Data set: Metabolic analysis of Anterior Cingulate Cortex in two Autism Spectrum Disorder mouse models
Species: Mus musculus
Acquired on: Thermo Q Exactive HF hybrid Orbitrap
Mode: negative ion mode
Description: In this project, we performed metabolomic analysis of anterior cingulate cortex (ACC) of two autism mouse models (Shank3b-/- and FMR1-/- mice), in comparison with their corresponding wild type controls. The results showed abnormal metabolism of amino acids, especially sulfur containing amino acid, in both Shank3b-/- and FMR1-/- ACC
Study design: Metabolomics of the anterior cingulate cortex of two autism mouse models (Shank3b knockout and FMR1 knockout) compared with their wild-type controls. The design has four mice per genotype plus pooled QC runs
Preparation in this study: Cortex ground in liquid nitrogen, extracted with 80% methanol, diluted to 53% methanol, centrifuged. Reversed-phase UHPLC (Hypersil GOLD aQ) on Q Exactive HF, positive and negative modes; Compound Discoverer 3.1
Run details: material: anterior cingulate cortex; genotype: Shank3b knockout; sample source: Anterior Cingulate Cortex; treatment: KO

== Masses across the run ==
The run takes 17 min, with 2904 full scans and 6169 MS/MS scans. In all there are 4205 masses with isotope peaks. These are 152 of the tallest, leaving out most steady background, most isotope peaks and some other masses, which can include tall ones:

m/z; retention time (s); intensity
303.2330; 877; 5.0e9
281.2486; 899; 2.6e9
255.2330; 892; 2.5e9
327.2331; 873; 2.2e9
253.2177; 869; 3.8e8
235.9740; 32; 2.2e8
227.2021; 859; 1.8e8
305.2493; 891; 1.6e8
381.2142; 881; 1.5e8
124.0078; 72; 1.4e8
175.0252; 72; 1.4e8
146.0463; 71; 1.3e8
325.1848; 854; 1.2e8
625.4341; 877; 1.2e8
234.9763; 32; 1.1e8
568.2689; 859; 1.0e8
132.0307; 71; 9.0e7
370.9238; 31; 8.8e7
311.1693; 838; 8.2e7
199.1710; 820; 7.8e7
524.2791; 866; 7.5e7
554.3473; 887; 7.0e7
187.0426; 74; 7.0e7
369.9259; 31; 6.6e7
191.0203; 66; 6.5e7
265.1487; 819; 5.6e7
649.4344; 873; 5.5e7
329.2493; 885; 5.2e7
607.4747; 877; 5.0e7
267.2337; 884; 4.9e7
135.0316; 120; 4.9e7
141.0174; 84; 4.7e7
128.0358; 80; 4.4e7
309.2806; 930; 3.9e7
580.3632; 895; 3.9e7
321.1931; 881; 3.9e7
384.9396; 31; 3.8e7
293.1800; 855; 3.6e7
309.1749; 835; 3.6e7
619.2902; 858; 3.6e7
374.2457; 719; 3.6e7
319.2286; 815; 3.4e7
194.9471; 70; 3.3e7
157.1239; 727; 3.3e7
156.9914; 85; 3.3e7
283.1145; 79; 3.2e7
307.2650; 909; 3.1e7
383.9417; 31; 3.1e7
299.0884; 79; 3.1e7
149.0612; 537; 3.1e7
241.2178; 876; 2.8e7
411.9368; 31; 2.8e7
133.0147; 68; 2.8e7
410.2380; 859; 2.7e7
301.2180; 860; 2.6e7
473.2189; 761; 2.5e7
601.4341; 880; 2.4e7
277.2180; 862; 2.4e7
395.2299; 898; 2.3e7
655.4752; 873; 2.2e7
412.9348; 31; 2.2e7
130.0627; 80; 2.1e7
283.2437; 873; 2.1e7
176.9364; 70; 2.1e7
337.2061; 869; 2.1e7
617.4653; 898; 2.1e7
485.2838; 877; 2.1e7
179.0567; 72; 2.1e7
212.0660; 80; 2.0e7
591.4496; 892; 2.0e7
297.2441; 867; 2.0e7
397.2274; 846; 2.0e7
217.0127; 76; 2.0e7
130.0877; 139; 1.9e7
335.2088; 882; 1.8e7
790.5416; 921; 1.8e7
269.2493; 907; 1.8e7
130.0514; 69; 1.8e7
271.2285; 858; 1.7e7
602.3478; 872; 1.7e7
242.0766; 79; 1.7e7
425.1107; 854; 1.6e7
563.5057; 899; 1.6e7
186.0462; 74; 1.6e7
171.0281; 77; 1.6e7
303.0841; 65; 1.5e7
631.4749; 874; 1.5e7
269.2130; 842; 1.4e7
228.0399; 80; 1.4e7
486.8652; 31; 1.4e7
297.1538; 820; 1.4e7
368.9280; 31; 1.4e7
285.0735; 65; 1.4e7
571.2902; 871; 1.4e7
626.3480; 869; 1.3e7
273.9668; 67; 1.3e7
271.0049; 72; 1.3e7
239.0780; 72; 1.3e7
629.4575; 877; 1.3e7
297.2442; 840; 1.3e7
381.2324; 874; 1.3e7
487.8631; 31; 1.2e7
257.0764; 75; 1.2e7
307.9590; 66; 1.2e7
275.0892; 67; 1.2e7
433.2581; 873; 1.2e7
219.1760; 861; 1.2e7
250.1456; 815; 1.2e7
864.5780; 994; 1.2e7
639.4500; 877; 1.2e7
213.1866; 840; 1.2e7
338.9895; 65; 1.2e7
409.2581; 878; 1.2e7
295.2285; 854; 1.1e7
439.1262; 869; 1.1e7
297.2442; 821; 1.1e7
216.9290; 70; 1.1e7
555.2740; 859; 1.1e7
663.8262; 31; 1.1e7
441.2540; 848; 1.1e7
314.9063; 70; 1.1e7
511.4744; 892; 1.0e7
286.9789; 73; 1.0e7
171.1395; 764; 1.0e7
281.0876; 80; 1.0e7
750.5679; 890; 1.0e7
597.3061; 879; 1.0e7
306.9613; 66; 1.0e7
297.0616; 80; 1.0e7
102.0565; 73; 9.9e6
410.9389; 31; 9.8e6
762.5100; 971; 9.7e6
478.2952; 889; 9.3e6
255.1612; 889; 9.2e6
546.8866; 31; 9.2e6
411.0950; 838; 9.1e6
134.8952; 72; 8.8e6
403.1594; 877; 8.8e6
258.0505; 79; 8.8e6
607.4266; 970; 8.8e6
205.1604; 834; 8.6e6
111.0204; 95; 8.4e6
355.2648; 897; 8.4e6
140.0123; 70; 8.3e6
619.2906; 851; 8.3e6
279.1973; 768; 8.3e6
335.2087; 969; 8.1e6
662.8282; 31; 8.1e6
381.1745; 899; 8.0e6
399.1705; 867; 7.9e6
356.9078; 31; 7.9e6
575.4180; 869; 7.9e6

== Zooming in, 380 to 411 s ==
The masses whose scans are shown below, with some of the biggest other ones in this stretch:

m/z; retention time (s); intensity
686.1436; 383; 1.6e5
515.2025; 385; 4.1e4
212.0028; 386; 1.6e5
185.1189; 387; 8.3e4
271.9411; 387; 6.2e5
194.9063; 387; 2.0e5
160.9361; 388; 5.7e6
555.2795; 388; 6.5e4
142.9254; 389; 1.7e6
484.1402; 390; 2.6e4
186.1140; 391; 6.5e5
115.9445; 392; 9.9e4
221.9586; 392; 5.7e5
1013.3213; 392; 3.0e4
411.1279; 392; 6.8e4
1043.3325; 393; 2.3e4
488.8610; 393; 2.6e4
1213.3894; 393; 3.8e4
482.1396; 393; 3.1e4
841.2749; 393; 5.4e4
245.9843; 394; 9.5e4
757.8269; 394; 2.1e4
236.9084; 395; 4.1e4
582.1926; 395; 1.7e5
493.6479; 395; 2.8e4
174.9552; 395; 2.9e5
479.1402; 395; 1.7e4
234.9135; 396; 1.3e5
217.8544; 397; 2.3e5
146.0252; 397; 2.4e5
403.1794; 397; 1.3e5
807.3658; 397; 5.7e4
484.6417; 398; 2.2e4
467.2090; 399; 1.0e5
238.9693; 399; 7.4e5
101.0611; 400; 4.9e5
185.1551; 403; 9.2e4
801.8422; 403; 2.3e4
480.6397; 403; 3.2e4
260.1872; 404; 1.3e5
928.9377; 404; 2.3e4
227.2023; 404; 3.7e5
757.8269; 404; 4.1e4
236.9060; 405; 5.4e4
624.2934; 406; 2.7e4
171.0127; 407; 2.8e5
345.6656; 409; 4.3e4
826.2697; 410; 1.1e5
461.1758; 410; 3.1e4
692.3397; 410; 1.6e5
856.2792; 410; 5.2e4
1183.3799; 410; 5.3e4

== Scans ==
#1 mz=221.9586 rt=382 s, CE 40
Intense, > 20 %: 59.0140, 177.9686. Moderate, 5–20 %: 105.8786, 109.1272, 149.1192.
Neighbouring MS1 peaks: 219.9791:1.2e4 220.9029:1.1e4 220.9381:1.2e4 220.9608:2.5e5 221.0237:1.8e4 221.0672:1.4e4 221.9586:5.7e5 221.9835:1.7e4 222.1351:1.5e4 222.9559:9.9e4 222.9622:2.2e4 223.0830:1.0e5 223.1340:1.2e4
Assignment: Mass differences fit CO2 to 177.9686.

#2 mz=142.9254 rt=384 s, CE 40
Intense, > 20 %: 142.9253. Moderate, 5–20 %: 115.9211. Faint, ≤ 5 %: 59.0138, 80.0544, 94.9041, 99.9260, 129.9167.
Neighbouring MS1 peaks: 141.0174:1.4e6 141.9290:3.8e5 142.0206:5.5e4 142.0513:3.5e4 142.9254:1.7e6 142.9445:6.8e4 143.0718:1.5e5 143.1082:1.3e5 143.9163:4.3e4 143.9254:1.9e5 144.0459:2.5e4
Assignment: Best ion formula, uncertain: C3BrN2-.

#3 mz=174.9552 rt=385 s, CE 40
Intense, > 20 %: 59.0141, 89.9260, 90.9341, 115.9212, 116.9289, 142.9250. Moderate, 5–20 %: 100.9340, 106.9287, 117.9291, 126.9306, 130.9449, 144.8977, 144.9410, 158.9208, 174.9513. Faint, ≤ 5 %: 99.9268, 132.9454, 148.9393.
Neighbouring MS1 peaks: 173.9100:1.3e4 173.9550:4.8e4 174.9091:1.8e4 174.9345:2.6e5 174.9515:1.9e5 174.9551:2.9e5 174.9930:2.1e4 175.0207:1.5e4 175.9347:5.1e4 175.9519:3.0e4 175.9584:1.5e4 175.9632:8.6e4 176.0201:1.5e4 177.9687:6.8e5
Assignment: Likely inorganic or metal-containing ion. Estimated probability 0.80. The spectrum may be mixed.

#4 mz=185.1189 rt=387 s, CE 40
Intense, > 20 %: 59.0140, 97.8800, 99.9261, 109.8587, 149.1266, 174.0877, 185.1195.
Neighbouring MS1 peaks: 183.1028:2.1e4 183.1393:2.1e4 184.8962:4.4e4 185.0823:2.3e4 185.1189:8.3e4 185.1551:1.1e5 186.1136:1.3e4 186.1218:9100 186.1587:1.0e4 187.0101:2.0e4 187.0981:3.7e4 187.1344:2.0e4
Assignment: Best ion formula, uncertain: C10H17O3-. The spectrum may be mixed.

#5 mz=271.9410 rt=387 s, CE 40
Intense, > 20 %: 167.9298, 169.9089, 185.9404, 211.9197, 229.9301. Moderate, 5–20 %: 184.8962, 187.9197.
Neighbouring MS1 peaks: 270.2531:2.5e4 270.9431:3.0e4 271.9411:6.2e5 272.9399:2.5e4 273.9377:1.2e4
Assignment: Likely inorganic or metal-containing ion. Estimated probability 0.80.

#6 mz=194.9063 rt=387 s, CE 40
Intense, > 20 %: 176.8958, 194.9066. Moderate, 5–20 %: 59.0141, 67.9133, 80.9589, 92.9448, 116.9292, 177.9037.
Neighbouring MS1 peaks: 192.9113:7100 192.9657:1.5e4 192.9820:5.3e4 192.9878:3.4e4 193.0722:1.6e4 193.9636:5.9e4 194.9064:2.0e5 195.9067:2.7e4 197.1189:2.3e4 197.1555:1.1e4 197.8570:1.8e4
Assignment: Likely inorganic or metal-containing ion. Estimated probability 0.80.

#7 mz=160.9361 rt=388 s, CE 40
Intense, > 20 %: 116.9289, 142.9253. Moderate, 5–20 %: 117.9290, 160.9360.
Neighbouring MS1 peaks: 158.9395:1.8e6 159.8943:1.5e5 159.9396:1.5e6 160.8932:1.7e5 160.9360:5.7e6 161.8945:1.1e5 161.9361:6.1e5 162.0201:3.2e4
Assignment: Likely inorganic or metal-containing ion. Estimated probability 0.80.

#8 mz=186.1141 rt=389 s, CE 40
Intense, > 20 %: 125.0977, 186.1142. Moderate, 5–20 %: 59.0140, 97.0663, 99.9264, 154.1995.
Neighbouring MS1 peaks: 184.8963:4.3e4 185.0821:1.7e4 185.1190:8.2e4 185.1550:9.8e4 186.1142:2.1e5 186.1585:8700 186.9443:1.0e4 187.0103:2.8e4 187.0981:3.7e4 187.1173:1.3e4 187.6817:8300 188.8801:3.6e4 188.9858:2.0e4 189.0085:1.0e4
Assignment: Likely formula C9H17NO3 ([M-H]-, ion C9H16NO3-). Estimated probability 0.90.
Peak assignments:
- 186.1142 C9H16NO3- precursor
- 125.0977 C8H13O- (loss of CH3NO2)
- 97.0663 C6H9O- (loss of C3H7NO2)
- 59.0140 C2H3O2- (loss of C7H13NO)

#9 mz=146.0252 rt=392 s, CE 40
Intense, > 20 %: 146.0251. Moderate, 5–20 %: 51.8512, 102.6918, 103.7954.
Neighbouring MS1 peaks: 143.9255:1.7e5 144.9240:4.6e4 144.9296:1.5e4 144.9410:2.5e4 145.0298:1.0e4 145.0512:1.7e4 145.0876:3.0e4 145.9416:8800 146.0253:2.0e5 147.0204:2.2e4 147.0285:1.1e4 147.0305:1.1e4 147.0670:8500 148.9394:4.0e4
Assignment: Best ion formula, uncertain: C8H4NO2-. This scan alone may not settle the call.

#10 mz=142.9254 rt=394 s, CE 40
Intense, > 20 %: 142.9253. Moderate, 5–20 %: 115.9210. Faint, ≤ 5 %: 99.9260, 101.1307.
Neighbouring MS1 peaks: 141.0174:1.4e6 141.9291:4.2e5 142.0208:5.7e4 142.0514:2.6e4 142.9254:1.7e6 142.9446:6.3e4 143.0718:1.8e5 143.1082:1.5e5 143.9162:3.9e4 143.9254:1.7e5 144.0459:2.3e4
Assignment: Best ion formula, uncertain: C3BrN2-. This scan alone may not settle the call.

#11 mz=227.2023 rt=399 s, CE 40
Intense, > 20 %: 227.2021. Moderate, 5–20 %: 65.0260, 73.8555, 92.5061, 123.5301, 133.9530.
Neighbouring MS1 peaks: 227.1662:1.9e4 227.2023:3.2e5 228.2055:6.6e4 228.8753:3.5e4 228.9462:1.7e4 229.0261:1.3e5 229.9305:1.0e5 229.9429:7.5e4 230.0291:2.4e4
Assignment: Best ion formula, uncertain: C14H27O2-. This scan alone may not settle the call.

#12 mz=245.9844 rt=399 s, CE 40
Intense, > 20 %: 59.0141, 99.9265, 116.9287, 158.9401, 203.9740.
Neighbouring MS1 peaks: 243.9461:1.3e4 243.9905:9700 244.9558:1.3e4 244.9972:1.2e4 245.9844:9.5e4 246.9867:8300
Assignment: Likely inorganic or metal-containing ion. Estimated probability 0.80.

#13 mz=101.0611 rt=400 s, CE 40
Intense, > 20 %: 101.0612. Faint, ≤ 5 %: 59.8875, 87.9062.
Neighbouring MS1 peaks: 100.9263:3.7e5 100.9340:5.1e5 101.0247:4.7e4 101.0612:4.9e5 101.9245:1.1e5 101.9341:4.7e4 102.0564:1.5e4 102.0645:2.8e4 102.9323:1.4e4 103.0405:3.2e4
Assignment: Ion formula C5H9O2-; adduct and structure open. This scan alone may not settle the call. The spectrum may be mixed.

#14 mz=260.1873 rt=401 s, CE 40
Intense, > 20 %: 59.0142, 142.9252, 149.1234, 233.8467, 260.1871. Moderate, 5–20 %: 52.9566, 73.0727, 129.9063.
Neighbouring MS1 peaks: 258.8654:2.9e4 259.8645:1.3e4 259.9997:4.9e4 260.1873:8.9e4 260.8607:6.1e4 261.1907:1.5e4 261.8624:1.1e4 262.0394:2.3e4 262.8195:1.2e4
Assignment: Best ion formula, uncertain: C13H26NO4-. The spectrum may be mixed.

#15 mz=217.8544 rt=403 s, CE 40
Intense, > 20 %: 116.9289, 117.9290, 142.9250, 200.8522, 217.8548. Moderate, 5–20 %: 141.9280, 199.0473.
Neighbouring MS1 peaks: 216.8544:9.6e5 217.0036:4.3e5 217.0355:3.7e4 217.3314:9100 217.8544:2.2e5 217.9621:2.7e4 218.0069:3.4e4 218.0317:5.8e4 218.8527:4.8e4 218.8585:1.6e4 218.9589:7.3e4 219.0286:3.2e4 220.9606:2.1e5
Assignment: Likely inorganic or metal-containing ion. Estimated probability 0.80.

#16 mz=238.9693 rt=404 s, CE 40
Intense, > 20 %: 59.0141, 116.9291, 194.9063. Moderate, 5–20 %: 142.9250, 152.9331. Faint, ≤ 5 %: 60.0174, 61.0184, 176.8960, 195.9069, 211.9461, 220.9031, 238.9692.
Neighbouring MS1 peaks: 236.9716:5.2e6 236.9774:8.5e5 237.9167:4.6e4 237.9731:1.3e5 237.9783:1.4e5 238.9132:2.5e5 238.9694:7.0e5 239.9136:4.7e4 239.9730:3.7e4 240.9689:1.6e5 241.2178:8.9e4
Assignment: Tentative formulas, best first: C6H7O6S2- 0.42.

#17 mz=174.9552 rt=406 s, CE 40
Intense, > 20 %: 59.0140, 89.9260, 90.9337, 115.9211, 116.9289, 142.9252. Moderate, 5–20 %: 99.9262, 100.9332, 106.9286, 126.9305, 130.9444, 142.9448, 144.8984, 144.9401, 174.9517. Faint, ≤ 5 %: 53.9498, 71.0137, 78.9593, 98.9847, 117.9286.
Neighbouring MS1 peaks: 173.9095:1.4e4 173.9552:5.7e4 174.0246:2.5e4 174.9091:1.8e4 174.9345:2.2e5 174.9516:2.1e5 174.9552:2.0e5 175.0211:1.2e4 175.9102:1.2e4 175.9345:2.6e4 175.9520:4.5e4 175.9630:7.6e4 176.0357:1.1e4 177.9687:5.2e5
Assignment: Likely inorganic or metal-containing ion. Estimated probability 0.80. The spectrum may be mixed.

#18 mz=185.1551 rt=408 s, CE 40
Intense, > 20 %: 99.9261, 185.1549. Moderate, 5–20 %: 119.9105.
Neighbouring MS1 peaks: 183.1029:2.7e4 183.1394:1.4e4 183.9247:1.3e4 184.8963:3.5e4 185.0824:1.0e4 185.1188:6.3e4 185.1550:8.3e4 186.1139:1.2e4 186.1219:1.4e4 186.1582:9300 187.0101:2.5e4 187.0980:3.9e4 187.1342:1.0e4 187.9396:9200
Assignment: Ion formula C11H21O2-; adduct and structure open. This scan alone may not settle the call. The spectrum may be mixed.

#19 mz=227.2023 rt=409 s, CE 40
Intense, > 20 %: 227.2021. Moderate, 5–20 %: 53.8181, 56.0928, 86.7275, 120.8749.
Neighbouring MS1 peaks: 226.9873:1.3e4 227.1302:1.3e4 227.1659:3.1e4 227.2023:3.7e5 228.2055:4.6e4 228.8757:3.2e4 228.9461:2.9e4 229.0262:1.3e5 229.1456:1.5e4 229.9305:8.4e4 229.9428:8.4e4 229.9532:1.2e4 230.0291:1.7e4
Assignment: Best ion formula, uncertain: C14H27O2-. This scan alone may not settle the call.

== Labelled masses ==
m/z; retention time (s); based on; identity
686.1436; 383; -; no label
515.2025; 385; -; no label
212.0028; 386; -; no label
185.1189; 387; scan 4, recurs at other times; tentatively C10H17O3- (the spectrum may be mixed) (perhaps background, or a peak's tail)
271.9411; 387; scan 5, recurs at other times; probably an inorganic or metal-containing ion (perhaps background, or a peak's tail)
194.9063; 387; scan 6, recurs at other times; probably an inorganic or metal-containing ion (perhaps background, or a peak's tail)
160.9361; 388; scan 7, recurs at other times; probably an inorganic or metal-containing ion (perhaps background, or a peak's tail)
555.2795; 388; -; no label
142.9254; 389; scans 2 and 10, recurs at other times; tentatively C3BrN2- (perhaps background, or a peak's tail)
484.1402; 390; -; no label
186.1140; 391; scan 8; probably C9H17NO3 [M-H]-
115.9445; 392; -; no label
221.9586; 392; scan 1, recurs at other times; no label (perhaps background, or a peak's tail)
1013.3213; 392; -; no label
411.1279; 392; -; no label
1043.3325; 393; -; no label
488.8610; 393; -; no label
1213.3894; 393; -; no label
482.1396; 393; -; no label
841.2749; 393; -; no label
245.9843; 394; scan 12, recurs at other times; probably an inorganic or metal-containing ion (perhaps background, or a peak's tail)
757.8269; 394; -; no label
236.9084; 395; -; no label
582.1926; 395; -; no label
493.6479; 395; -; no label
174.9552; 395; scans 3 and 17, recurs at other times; probably an inorganic or metal-containing ion (perhaps background, or a peak's tail)
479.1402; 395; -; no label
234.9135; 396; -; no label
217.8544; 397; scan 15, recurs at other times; probably an inorganic or metal-containing ion (perhaps background, or a peak's tail)
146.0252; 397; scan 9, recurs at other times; tentatively C8H4NO2- (perhaps background, or a peak's tail)
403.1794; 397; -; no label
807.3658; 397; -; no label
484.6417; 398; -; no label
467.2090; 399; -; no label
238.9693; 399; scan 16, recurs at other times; no label (perhaps background, or a peak's tail)
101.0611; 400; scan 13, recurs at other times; probably C5H9O2- (the spectrum may be mixed) (perhaps background, or a peak's tail)
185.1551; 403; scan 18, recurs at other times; probably C11H21O2- (the spectrum may be mixed) (perhaps background, or a peak's tail)
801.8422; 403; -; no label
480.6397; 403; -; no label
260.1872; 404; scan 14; tentatively C13H26NO4- (the spectrum may be mixed)
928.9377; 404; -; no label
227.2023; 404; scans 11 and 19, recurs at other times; tentatively C14H27O2- (perhaps background, or a peak's tail)
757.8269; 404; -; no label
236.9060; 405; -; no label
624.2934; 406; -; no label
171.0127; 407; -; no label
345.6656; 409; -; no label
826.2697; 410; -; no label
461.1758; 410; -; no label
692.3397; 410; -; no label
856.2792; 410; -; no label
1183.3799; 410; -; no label